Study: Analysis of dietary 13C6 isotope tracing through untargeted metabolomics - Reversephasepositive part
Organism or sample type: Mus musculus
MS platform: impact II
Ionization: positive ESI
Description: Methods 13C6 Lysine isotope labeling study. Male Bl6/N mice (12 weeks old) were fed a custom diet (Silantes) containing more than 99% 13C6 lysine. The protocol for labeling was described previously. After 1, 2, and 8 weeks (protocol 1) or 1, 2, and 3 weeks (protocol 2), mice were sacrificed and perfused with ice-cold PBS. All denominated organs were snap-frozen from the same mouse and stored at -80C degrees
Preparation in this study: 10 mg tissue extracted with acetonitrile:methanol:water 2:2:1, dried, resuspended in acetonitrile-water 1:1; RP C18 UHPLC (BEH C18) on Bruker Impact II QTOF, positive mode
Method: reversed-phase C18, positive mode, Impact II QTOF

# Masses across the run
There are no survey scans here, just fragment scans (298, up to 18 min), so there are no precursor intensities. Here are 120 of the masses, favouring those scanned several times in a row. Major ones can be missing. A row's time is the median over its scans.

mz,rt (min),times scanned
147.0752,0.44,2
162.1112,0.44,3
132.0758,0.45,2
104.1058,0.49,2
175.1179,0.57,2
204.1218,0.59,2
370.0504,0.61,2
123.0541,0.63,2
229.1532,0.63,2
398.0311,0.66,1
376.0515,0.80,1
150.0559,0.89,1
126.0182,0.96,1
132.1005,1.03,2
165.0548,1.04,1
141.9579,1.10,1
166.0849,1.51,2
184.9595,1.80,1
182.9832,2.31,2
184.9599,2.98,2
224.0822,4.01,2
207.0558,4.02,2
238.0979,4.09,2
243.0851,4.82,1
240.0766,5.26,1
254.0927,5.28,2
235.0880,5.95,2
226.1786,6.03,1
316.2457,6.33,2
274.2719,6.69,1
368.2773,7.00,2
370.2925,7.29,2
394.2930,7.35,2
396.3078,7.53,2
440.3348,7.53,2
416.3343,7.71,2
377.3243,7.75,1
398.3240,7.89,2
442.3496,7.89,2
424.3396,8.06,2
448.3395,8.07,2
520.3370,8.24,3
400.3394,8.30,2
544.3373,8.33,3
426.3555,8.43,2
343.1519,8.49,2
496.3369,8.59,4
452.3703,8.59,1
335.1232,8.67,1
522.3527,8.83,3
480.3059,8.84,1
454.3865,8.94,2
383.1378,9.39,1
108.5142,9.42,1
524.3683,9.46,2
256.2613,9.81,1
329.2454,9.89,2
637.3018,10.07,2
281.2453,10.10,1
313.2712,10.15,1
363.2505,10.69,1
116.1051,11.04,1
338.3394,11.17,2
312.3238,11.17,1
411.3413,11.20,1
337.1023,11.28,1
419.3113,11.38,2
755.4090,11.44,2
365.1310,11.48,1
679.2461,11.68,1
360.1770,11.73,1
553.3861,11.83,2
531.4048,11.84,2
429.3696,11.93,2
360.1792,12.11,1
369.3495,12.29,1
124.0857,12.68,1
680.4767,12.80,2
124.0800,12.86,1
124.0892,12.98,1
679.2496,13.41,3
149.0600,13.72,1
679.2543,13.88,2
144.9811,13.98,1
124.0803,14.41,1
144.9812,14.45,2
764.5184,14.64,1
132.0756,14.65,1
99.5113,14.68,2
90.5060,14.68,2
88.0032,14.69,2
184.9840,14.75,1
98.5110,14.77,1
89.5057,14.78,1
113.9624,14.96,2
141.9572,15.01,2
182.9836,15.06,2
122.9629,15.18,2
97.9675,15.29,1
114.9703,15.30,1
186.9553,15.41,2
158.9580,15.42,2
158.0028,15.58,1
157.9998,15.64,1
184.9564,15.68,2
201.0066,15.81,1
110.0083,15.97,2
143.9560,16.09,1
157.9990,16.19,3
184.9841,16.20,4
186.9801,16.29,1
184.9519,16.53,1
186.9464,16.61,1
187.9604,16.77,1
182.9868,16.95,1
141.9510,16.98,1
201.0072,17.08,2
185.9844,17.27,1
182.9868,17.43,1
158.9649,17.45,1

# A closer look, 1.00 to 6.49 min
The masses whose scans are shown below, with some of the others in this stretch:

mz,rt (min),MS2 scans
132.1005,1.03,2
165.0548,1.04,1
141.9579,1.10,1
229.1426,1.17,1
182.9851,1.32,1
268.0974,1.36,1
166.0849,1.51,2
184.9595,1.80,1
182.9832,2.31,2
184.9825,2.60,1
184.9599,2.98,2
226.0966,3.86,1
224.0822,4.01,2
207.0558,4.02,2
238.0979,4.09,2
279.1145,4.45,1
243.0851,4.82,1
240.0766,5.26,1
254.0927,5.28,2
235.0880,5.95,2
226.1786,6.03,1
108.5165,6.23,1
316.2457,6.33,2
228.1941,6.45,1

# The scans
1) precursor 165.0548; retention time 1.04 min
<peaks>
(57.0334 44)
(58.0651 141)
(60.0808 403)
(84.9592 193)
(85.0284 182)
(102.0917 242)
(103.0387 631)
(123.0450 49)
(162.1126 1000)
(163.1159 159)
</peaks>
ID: Unknown.

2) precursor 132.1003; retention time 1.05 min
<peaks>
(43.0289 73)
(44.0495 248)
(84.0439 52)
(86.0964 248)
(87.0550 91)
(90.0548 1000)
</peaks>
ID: Likely formula C6H13NO2 ([M+H]+, ion C6H14NO2+). (p = 0.96). Likely class: Carboxylic acids and derivatives.
Assigned peaks: 44.0495 C2H6N+; 84.0439 C4H6NO+; 86.0964 C5H12N+; 90.0548 C3H8NO2+
Chance of each structure for C6H13NO2 [M+H]+: 2-(propan-2-ylamino)propanoic acid, CC(C)NC(C)C(=O)O (0.05); Leucine, CC(C)CC(N)C(=O)O (0.05); other (0.90)

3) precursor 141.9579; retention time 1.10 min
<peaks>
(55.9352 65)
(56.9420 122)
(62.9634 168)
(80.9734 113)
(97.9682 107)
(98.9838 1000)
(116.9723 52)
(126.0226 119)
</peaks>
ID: Likely inorganic or metal-containing ion. (p = 0.80)

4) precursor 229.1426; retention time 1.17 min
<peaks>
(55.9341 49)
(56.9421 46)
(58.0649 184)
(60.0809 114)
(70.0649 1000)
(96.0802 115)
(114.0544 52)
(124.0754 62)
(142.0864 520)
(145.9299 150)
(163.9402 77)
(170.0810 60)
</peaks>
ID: Unknown.

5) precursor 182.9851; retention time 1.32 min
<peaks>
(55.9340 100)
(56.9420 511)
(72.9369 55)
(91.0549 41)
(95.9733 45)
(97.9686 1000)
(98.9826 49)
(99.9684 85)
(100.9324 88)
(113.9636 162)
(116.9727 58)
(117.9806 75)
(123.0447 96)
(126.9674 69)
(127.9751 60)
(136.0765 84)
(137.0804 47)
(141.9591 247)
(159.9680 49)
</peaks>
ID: Likely inorganic or metal-containing ion. (p = 0.80)

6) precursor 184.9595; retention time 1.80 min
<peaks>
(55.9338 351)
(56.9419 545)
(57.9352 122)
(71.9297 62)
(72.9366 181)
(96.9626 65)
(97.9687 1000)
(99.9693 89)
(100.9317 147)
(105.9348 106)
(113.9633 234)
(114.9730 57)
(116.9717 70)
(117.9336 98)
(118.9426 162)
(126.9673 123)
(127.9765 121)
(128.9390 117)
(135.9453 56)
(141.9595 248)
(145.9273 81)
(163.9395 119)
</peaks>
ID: Likely inorganic or metal-containing ion. (p = 0.80)

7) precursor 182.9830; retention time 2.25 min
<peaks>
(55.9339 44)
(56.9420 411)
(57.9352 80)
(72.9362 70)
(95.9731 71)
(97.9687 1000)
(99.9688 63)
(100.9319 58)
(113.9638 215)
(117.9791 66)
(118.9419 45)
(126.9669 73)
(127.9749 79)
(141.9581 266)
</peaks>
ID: Likely inorganic or metal-containing ion. (p = 0.80)

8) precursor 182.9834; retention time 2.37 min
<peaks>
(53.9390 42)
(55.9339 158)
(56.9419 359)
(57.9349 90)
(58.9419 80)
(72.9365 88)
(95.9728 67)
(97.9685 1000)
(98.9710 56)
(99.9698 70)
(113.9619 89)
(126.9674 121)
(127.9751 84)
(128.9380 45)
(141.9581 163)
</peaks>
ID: Likely inorganic or metal-containing ion. (p = 0.80)

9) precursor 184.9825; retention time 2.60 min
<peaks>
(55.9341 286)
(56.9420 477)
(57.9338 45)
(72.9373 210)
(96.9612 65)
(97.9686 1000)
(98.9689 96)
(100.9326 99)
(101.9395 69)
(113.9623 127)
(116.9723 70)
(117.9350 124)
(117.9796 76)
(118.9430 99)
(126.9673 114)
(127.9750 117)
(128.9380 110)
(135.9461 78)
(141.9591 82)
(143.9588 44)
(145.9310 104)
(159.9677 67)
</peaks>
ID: Likely inorganic or metal-containing ion. (p = 0.80)

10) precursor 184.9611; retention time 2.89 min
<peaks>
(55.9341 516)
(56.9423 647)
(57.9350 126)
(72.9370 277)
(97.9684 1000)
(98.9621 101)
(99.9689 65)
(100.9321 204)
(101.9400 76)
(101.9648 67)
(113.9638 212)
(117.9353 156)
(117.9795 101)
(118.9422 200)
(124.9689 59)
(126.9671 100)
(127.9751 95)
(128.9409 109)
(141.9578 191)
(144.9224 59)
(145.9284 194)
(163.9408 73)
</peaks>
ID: Likely inorganic or metal-containing ion. (p = 0.80)

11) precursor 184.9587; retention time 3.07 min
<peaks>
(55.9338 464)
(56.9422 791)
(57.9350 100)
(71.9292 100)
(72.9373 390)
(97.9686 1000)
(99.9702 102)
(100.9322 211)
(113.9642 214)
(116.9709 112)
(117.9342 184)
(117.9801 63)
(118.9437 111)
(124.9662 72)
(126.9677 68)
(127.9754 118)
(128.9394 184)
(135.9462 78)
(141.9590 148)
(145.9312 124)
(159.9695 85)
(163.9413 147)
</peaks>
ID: Likely inorganic or metal-containing ion. (p = 0.80)

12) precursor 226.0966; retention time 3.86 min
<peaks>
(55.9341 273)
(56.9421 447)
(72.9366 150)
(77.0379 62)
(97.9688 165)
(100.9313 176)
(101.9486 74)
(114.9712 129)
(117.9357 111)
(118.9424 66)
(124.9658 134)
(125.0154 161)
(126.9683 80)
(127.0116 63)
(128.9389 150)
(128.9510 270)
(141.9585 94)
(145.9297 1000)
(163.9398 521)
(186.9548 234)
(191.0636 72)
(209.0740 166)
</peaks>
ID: The ion is C12H17ClNO+. This scan alone may not settle the call. Much of the strong signal is not assigned to this ion.

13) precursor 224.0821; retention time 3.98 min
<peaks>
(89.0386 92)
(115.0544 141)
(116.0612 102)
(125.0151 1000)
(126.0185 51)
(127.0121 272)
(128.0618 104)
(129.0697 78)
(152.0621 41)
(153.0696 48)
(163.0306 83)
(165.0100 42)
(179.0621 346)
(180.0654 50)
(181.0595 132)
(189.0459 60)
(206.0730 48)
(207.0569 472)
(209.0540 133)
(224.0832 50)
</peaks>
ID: The ion is C12H15ClNO+. (p = 1.00). Likely class: Benzene and substituted derivatives.
Assigned peaks: 89.0386 C7H5+; 115.0544 C9H7+; 116.0612 C9H8+•; 125.0151 C7H6Cl+; 128.0618 C10H8+•; 129.0697 C10H9+; 163.0306 C10H8Cl+; 165.0100 C9H6ClO+; 179.0621 C11H12Cl+; 189.0459 C12H10Cl+; 206.0730 C12H13ClN+; 207.0569 C12H12ClO+; 224.0832 C12H15ClNO+ precursor

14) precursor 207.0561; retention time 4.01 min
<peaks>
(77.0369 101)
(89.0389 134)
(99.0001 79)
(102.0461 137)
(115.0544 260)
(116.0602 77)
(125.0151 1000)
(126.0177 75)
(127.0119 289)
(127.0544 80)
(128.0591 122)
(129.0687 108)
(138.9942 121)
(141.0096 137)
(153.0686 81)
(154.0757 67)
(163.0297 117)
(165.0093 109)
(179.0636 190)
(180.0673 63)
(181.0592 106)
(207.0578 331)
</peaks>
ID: Tentative composition C12H12ClO+. May be an in-source fragment. (p = 0.69).
Assigned peaks: 89.0389 C7H5+; 99.0001 C5H4Cl+; 102.0461 C8H6+•; 115.0544 C9H7+; 125.0151 C7H6Cl+; 127.0544 C10H7+; 129.0687 C10H9+; 138.9942 C7H4ClO+; 141.0096 C7H6ClO+; 153.0686 C12H9+; 163.0297 C10H8Cl+; 165.0093 C9H6ClO+; 207.0578 C12H12ClO+ precursor

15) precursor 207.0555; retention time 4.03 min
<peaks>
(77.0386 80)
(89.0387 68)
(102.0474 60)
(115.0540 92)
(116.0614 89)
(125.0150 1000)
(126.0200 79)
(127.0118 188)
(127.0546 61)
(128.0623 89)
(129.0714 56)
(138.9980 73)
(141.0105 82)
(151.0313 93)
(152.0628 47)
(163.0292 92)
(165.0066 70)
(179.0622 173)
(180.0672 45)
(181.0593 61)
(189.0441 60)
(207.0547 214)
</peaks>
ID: Tentative composition C12H12ClO+. May be an in-source fragment. (p = 0.77).
Assigned peaks: 77.0386 C6H5+; 89.0387 C7H5+; 115.0540 C9H7+; 125.0150 C7H6Cl+; 127.0546 C10H7+; 141.0105 C7H6ClO+; 151.0313 C9H8Cl+; 179.0622 C11H12Cl+; 207.0547 C12H12ClO+ precursor

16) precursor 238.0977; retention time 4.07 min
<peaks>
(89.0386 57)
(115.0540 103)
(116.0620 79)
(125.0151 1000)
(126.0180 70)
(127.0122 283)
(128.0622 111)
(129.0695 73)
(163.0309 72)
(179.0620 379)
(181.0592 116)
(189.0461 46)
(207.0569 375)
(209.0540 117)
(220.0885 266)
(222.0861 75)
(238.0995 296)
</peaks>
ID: Likely Ketamine, CNC1(c2ccccc2Cl)CCCCC1=O or a close isomer (C13H16ClNO, [M+H]+). (p = 0.87). Likely class: Benzene and substituted derivatives.
Assigned peaks: 89.0386 C7H5+; 115.0540 C9H7+; 125.0151 C7H6Cl+; 128.0622 C10H8+•; 129.0695 C10H9+; 163.0309 C10H8Cl+; 179.0620 C11H12Cl+; 189.0461 C12H10Cl+; 207.0569 C12H12ClO+; 220.0885 C13H15ClN+; 238.0995 C13H17ClNO+ precursor
Chance of each structure for C13H16ClNO [M+H]+: Ketamine, CNC1(c2ccccc2Cl)CCCCC1=O (0.41); 1-(2-chlorophenyl)-2-methyliminocyclohexan-1-ol, CN=C1CCCCC1(O)c1ccccc1Cl (0.16); 2-(2-chlorophenyl)-3-(methylamino)cyclohexan-1-one, CNC1CCCC(=O)C1c1ccccc1Cl (0.04); other (0.39)

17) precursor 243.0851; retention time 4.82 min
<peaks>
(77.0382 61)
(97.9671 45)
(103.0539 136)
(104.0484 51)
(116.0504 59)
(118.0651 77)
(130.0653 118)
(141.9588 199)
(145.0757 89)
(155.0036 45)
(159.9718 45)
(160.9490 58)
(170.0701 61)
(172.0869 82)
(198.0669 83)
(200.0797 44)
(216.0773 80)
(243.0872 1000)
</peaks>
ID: Mass differences fit HNCO to 200.0797.

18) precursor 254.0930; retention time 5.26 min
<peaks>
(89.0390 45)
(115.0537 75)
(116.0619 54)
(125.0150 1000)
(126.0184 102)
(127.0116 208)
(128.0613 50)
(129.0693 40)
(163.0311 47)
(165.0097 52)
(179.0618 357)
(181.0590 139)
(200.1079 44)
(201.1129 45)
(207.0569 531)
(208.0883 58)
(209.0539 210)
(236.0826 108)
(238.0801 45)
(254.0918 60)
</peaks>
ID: [M+H]+ of C13H16ClNO2; best candidate, uncertain: 2-(2-chlorophenyl)-2-[hydroxy(methyl)amino]cyclohexan-1-one, CN(O)C1(c2ccccc2Cl)CCCCC1=O. (p = 0.52). Likely class: Benzene and substituted derivatives.
Assigned peaks: 89.0390 C7H5+; 115.0537 C9H7+; 125.0150 C7H6Cl+; 129.0693 C10H9+; 163.0311 C10H8Cl+; 165.0097 C9H6ClO+; 179.0618 C11H12Cl+; 207.0569 C12H12ClO+; 208.0883 C12H15ClN+; 236.0826 C13H15ClNO+; 254.0918 C13H17ClNO2+ precursor
Chance of each structure for C13H16ClNO2 [M+H]+: 2-(2-chlorophenyl)-2-[hydroxy(methyl)amino]cyclohexan-1-one, CN(O)C1(c2ccccc2Cl)CCCCC1=O (0.52); Cyclohexanone, 2-(2-chlorophenyl)-6-hydroxy-2-(methylamino), CNC1(c2ccccc2Cl)CCCC(O)C1=O (0.14); other (0.34)

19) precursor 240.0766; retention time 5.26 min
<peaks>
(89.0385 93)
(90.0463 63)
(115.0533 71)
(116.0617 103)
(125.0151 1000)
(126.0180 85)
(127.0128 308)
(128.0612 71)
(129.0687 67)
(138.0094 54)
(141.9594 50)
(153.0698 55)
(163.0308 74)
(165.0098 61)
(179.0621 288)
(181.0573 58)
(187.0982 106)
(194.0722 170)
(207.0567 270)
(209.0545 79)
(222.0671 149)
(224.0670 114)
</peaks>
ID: Likely formula C12H14ClNO2 ([M+H]+, ion C12H15ClNO2+). (p = 0.97). Likely class: Benzene and substituted derivatives.
Assigned peaks: 89.0385 C7H5+; 115.0533 C9H7+; 116.0617 C9H8+•; 125.0151 C7H6Cl+; 129.0687 C10H9+; 138.0094 C7H5ClN+; 153.0698 C12H9+; 163.0308 C10H8Cl+; 165.0098 C9H6ClO+; 179.0621 C11H12Cl+; 187.0982 C12H13NO+•; 194.0722 C11H13ClN+; 222.0671 C12H13ClNO+
Chance of each structure for C12H14ClNO2 [M+H]+: O=C1CCCCC1(NO)c1ccccc1Cl (in silico) (0.17); 1-(2-chlorophenyl)-N-hydroxycyclopentane-1-carboxamide, O=C(NO)C1(c2ccccc2Cl)CCCC1 (0.06); Hydroxynorketamine, NC1(c2ccccc2Cl)CCCC(O)C1=O (0.05); other (0.72)

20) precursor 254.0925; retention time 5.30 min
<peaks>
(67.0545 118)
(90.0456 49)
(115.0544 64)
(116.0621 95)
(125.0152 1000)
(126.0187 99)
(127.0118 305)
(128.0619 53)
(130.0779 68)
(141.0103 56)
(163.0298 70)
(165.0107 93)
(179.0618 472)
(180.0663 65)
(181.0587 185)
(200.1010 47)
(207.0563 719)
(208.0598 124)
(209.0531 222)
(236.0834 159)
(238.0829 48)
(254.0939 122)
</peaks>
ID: [M+H]+ of C13H16ClNO2; best candidate, uncertain: 2-(2-chlorophenyl)-2-[hydroxy(methyl)amino]cyclohexan-1-one, CN(O)C1(c2ccccc2Cl)CCCCC1=O. (p = 0.52). Likely class: Benzene and substituted derivatives.
Assigned peaks: 67.0545 C5H7+; 115.0544 C9H7+; 125.0152 C7H6Cl+; 141.0103 C7H6ClO+; 163.0298 C10H8Cl+; 165.0107 C9H6ClO+; 179.0618 C11H12Cl+; 207.0563 C12H12ClO+; 236.0834 C13H15ClNO+; 254.0939 C13H17ClNO2+ precursor
Chance of each structure for C13H16ClNO2 [M+H]+: 2-(2-chlorophenyl)-2-[hydroxy(methyl)amino]cyclohexan-1-one, CN(O)C1(c2ccccc2Cl)CCCCC1=O (0.52); Cyclohexanone, 2-(2-chlorophenyl)-6-hydroxy-2-(methylamino), CNC1(c2ccccc2Cl)CCCC(O)C1=O (0.06); 7-(2-chlorophenyl)-7-(methylamino)oxepan-2-one, CNC1(c2ccccc2Cl)CCCCC(=O)O1 (0.03); O=C1CCCCC1(NCO)c1ccccc1Cl (in silico) (0.03); other (0.36)

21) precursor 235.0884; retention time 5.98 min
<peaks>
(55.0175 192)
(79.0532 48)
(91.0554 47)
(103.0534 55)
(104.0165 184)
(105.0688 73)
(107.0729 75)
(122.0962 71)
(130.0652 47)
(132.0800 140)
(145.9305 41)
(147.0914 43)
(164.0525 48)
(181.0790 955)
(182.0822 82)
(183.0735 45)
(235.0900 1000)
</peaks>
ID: Likely formula C12H14N2OS ([M+H]+, ion C12H15N2OS+). (p = 0.94). Likely class: Benzene and substituted derivatives.
Assigned peaks: 55.0175 C3H3O+; 79.0532 C6H7+; 103.0534 C8H7+; 104.0165 C3H6NOS+; 105.0688 C8H9+; 122.0962 C8H12N+; 130.0652 C9H8N+; 132.0800 C9H10N+; 147.0914 C9H11N2+; 164.0525 C9H10NS+; 181.0790 C9H13N2S+; 235.0900 C12H15N2OS+ precursor
Chance of each structure for C12H14N2OS [M+H]+: 2-(2,6-dimethylphenyl)imino-1,3-thiazinan-4-one, Cc1cccc(C)c1N=C1NC(=O)CCS1 (0.49); 2-(2,4-dimethylphenyl)imino-1,3-thiazinan-4-one, Cc1ccc(N=C2NC(=O)CCS2)c(C)c1 (0.13); other (0.38)

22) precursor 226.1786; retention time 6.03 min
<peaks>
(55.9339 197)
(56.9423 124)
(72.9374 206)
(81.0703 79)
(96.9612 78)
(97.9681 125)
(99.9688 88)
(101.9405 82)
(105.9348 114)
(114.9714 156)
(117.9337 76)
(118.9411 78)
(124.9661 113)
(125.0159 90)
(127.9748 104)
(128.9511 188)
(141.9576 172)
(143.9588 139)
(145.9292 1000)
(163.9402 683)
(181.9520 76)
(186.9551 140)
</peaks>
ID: Likely inorganic or metal-containing ion. (p = 0.80)

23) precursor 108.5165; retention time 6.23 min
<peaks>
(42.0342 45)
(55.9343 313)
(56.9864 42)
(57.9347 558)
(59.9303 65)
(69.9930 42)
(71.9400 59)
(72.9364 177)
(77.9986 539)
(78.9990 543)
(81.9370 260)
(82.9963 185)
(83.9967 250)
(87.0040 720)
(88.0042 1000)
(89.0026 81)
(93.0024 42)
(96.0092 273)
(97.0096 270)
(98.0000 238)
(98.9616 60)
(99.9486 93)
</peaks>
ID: Likely inorganic or metal-containing ion. This scan alone may not settle the call. (p = 0.78)

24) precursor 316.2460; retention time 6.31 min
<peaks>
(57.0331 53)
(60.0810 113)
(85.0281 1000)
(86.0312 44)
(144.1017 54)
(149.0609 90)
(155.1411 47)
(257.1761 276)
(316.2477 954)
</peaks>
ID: C17H33NO4, seen as [M+H]+: CAR 10:0. Compound class: acylcarnitine.
Assigned peaks: 60.0810 C3H10N+; 85.0281 C4H5O2+; 144.1017 C7H14NO2+; 316.2477 C17H34NO4+ precursor

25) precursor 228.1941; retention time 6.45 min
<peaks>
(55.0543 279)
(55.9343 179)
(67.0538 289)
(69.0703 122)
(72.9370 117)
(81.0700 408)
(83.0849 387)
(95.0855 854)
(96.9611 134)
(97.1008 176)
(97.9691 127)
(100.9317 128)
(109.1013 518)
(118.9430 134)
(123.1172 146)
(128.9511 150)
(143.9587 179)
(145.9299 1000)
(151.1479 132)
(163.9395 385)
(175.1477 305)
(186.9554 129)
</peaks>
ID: Likely inorganic or metal-containing ion. (p = 0.80)

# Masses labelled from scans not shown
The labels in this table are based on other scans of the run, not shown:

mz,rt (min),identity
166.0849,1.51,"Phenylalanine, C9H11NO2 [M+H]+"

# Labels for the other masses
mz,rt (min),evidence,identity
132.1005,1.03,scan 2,probably C6H13NO2 [M+H]+
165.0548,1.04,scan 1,unknown
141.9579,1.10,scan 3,probably an inorganic or metal-containing ion
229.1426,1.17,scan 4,unknown
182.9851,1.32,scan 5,probably an inorganic or metal-containing ion
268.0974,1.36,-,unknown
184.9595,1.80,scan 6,probably an inorganic or metal-containing ion
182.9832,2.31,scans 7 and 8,probably an inorganic or metal-containing ion
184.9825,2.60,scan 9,probably an inorganic or metal-containing ion
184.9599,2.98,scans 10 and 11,probably an inorganic or metal-containing ion
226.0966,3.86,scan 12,probably C12H17ClNO+ (the spectrum may be mixed)
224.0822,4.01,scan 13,C12H15ClNO+
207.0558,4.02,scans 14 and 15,tentatively C12H12ClO+
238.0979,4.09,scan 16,"likely Ketamine or an isomer, C13H16ClNO [M+H]+"
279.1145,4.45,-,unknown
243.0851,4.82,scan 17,unknown
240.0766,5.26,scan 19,probably C12H14ClNO2 [M+H]+
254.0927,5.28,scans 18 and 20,"tentatively 2-(2-chlorophenyl)-2-[hydroxy(methyl)amino]cyclohexan-1-one, C13H16ClNO2 [M+H]+"
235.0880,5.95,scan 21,probably C12H14N2OS [M+H]+
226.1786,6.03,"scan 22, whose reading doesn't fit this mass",unknown
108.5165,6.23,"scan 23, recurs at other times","probably an inorganic or metal-containing ion (perhaps background, or a peak's tail)"
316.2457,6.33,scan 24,"putatively CAR 10:0, C17H33NO4 [M+H]+"
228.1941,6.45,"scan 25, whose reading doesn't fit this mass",unknown